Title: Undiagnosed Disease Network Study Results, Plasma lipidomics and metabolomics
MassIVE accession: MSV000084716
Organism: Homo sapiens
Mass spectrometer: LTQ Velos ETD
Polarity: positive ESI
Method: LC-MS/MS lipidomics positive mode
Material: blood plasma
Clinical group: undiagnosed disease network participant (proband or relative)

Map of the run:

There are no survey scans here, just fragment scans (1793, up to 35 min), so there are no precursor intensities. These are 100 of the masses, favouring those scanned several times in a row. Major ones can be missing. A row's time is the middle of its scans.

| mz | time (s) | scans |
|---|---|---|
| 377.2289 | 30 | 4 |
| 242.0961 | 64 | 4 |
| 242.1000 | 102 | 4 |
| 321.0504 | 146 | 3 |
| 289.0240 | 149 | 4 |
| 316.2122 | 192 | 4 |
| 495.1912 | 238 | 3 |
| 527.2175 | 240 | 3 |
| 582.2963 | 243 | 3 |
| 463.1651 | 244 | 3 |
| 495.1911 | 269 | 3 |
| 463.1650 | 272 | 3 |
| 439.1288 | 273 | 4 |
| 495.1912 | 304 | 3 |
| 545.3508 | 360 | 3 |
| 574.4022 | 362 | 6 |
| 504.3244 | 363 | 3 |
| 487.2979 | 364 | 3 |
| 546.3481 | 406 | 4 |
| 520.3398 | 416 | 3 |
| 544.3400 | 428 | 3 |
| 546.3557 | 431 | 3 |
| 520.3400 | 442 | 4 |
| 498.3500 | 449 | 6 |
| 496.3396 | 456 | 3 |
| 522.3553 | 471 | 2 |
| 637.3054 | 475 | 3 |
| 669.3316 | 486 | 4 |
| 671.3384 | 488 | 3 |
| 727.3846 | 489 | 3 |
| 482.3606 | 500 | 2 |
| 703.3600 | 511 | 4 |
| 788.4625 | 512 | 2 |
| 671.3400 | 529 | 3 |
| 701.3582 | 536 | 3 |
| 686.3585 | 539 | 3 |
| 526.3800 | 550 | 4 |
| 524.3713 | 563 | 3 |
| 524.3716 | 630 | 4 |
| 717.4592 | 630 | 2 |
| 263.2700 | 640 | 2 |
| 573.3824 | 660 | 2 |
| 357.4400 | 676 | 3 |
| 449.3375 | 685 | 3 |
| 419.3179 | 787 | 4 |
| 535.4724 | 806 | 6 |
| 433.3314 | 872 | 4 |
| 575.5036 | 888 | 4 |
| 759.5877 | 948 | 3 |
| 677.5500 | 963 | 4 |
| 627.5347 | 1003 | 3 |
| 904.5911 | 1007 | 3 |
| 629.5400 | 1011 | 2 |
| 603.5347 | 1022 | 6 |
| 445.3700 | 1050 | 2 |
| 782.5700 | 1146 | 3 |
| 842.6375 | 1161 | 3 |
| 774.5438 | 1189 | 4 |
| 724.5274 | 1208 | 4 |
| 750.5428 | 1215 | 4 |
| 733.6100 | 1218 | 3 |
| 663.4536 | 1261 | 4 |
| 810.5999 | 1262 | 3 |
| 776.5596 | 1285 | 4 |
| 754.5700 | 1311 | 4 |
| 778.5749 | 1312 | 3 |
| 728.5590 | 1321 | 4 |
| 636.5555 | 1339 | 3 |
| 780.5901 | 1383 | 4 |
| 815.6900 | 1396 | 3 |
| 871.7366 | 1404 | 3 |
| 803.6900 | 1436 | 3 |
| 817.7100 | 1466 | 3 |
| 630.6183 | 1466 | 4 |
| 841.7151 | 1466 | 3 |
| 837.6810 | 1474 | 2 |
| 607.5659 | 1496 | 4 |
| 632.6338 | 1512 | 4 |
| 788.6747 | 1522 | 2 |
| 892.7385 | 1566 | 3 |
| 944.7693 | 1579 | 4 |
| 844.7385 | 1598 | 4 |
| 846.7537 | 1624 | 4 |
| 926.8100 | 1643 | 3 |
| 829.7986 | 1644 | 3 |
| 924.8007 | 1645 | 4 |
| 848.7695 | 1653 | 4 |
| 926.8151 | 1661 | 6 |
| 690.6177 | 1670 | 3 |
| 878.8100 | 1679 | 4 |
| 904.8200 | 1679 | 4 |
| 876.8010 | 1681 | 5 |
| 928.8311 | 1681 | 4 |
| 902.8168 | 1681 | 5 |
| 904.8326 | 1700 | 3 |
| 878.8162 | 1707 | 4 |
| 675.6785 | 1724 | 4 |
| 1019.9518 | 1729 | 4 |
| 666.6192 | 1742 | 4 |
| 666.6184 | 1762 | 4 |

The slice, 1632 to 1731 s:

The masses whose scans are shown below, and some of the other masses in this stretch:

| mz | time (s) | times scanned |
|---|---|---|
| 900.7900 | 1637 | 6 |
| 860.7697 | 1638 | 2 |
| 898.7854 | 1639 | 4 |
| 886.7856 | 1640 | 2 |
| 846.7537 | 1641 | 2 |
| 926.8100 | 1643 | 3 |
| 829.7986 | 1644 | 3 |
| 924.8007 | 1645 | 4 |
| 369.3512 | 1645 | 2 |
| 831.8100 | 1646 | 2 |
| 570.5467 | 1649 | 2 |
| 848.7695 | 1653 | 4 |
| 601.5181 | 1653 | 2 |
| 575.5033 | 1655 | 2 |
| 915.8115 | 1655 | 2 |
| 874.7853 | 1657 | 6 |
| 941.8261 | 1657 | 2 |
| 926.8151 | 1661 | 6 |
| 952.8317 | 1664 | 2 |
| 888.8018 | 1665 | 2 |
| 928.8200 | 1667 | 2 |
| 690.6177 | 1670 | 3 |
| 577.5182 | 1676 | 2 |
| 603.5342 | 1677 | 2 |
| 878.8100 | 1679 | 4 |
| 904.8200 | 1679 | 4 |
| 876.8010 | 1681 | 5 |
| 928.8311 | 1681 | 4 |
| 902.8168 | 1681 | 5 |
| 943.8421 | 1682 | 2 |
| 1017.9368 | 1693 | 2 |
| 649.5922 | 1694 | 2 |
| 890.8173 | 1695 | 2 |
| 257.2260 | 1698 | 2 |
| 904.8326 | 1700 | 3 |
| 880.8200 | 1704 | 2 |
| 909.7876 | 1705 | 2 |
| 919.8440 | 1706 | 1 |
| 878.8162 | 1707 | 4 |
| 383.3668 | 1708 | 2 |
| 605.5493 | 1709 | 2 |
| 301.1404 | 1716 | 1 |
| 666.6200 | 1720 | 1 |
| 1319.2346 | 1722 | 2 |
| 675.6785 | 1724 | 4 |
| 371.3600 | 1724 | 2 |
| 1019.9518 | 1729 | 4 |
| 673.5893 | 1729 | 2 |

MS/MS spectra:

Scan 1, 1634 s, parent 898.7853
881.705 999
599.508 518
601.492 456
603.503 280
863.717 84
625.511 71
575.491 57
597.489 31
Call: Ion formula probably C57H104NO6+. Some main peaks are unassigned, so the spectrum may be mixed.

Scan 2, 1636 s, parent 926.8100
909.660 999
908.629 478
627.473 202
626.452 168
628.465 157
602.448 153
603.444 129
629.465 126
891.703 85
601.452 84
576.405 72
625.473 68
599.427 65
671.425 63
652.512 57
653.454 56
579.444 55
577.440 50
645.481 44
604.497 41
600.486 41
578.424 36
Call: Ion formula C59H106NO6+; adduct and structure open. The selected precursor is its M+2 isotope peak.

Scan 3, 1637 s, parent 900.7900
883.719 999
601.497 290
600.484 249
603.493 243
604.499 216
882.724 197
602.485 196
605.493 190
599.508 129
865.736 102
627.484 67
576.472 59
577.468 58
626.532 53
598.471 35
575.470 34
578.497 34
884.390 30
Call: Ion formula C57H104NO6+; adduct and structure open. The selected precursor is its M+2 isotope peak.

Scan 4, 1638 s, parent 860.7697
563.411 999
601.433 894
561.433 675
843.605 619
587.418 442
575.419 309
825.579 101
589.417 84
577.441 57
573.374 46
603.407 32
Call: Ion formula probably C54H102NO6+. This scan alone may not settle the call. Some main peaks are unassigned, so the spectrum may be mixed.

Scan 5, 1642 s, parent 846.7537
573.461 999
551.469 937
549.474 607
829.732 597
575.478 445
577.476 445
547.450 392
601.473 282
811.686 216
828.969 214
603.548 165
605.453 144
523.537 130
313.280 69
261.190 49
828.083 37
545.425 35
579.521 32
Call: Ion formula probably C53H100NO6+. Some main peaks are unassigned, so the spectrum may be mixed.

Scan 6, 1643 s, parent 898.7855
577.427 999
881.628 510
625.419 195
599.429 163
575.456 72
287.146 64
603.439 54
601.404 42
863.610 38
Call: Ion formula probably C57H104NO6+. Some main peaks are unassigned, so the spectrum may be mixed.

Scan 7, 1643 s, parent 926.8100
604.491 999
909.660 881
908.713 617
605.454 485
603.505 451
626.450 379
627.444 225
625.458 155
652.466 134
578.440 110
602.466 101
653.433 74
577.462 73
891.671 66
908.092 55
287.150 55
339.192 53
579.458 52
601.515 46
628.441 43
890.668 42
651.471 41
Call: Ion formula C59H106NO6+; adduct and structure open. The selected precursor is its M+2 isotope peak.

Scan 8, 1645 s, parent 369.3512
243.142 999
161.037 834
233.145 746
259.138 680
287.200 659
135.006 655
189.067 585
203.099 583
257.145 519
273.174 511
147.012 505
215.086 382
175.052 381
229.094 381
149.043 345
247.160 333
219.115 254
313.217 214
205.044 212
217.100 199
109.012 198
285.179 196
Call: Ion formula C27H45+; adduct and structure open. This scan alone may not settle the call. Some main peaks are unassigned, so the spectrum may be mixed.

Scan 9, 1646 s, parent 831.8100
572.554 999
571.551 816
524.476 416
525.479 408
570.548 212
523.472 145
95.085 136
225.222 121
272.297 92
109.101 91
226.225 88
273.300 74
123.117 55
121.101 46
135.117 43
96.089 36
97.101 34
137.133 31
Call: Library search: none. No formula scored well. Fragments with one fitting formula: 123.117 C9H15+, 109.101 C8H13+, 95.085 C7H11+.

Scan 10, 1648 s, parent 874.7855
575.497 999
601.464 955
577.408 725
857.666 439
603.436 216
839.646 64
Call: Ion formula probably C55H104NO6+. Some main peaks are unassigned, so the spectrum may be mixed.

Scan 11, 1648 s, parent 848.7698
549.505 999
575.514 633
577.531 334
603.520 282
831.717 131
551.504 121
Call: Ion formula C53H102NO6+; adduct and structure open.

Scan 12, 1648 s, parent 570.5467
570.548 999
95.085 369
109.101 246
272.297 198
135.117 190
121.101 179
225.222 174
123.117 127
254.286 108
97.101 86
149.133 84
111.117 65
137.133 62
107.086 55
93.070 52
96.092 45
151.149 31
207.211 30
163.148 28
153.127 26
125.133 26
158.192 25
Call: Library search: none. No formula scored well. Fragments with one fitting formula: 163.148 C12H19+, 153.127 C10H17O+, 151.149 C11H19+, 149.133 C11H17+, 137.133 C10H17+, 135.117 C10H15+, 125.133 C9H17+, 123.117 C9H15+, 121.101 C9H13+, 111.117 C8H15+, 109.101 C8H13+, 107.086 C8H11+, 97.101 C7H13+, 95.085 C7H11+, 93.070 C7H9+.

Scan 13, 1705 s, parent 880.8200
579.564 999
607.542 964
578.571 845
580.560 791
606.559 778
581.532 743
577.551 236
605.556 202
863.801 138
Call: Ion formula probably C55H108NO6+. The selected precursor is its M+2 isotope peak.

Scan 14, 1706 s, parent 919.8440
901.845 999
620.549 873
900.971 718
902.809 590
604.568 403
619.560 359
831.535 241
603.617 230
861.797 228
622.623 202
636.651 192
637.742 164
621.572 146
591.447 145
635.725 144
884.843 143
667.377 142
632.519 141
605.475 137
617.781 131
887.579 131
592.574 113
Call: Ion formula probably C57H111N2O6+. This ion alone may not settle the call.

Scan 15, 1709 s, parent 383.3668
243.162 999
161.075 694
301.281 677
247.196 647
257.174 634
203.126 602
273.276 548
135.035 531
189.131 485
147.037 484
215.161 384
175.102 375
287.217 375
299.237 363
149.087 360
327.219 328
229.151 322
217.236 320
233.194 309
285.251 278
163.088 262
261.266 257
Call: Ion formula C28H47+; adduct and structure open. This scan alone may not settle the call. Some main peaks are unassigned, so the spectrum may be mixed.

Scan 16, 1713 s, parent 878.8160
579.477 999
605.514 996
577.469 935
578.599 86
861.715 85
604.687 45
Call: Ion formula probably C55H108NO6+. This scan alone may not settle the call. Some main peaks are unassigned, so the spectrum may be mixed.

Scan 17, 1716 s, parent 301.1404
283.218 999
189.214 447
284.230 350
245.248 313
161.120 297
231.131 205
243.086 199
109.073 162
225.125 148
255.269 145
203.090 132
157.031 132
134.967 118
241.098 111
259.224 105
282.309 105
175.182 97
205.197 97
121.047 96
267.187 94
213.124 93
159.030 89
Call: Ion formula C16H22NaO4+; adduct and structure open. This scan alone may not settle the call. Some main peaks are unassigned, so the spectrum may be mixed.

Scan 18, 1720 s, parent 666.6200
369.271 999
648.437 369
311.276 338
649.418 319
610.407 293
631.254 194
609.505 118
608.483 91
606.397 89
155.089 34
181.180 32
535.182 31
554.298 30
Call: Ion formula probably C45H80NO2+. This scan alone may not settle the call. Some main peaks are unassigned, so the spectrum may be mixed.

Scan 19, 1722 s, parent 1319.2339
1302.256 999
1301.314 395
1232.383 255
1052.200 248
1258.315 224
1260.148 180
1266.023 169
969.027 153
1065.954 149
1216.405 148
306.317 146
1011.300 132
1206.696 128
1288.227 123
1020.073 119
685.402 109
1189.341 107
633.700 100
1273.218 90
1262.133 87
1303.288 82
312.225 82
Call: Ion formula C90H160NO4+; adduct and structure open. This ion alone may not settle the call. Some main peaks are unassigned, so the spectrum may be mixed.

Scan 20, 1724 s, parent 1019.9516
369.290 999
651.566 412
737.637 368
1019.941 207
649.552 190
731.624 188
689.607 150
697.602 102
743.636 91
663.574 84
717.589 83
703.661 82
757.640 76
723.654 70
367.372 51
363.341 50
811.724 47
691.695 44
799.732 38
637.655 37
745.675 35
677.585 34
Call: Ion formula probably C72H123O2+. This scan alone may not settle the call. Some main peaks are unassigned, so the spectrum may be mixed.

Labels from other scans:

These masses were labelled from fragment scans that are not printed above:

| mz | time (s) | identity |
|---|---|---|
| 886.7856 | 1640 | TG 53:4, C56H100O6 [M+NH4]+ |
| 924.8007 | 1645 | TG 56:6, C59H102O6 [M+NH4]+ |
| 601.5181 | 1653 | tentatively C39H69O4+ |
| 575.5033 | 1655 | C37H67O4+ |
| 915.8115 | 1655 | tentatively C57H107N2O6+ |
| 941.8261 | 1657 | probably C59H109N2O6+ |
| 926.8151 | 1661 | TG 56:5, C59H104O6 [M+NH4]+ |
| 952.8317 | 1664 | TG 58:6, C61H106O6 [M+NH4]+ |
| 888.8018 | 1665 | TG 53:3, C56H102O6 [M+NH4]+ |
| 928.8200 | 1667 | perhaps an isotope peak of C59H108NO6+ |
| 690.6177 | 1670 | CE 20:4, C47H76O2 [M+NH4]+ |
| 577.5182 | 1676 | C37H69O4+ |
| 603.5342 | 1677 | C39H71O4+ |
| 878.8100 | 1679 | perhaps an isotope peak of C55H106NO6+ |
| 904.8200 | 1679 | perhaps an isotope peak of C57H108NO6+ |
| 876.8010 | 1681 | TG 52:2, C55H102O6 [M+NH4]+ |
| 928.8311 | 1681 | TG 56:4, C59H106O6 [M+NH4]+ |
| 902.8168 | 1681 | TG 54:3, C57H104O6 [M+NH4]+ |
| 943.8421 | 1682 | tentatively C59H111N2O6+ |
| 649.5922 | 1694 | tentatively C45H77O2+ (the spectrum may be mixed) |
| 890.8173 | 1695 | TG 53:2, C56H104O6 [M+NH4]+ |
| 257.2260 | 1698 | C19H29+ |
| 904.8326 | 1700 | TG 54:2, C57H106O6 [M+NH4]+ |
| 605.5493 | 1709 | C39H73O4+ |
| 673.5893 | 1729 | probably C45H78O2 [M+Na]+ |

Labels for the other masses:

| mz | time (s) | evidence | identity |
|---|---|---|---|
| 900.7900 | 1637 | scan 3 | perhaps an isotope peak of C57H104NO6+ |
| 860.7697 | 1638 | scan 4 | tentatively C54H102NO6+ (the spectrum may be mixed) |
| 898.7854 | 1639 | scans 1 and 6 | tentatively C57H104NO6+ (the spectrum may be mixed) |
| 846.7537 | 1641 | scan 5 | tentatively C53H100NO6+ (the spectrum may be mixed) |
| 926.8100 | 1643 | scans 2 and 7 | perhaps an isotope peak of C59H106NO6+ |
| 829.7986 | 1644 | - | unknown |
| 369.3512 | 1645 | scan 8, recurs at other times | probably C27H45+ (the spectrum may be mixed) (perhaps background, or a peak's tail) |
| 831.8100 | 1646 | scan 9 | unknown |
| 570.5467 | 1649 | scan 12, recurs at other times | unknown (perhaps background, or a peak's tail) |
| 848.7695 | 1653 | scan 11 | probably C53H102NO6+ |
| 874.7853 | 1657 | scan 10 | tentatively C55H104NO6+ (the spectrum may be mixed) |
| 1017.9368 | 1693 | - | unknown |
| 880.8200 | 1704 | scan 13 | perhaps an isotope peak of C55H108NO6+ |
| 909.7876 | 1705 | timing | probably [M+Na]+ of the molecule that gives 904.8326 (TG 54:2) |
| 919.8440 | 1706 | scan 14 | tentatively C57H111N2O6+ |
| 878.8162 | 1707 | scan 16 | tentatively C55H108NO6+ (the spectrum may be mixed) |
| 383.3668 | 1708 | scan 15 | probably C28H47+ (the spectrum may be mixed) |
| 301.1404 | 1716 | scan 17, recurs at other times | probably C16H22NaO4+ (the spectrum may be mixed) (perhaps background, or a peak's tail) |
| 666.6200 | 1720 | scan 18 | tentatively C45H80NO2+ (the spectrum may be mixed) |
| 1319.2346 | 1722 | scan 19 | probably C90H160NO4+ (the spectrum may be mixed) |
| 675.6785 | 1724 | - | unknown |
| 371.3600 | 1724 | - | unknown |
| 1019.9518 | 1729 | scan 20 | tentatively C72H123O2+ (the spectrum may be mixed) |

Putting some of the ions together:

- At 1700 s, 2 masses probably come from one molecule, TG 54:2 (C57H106O6): 904.8326 [M+NH4]+ and 909.7876 [M+Na]+.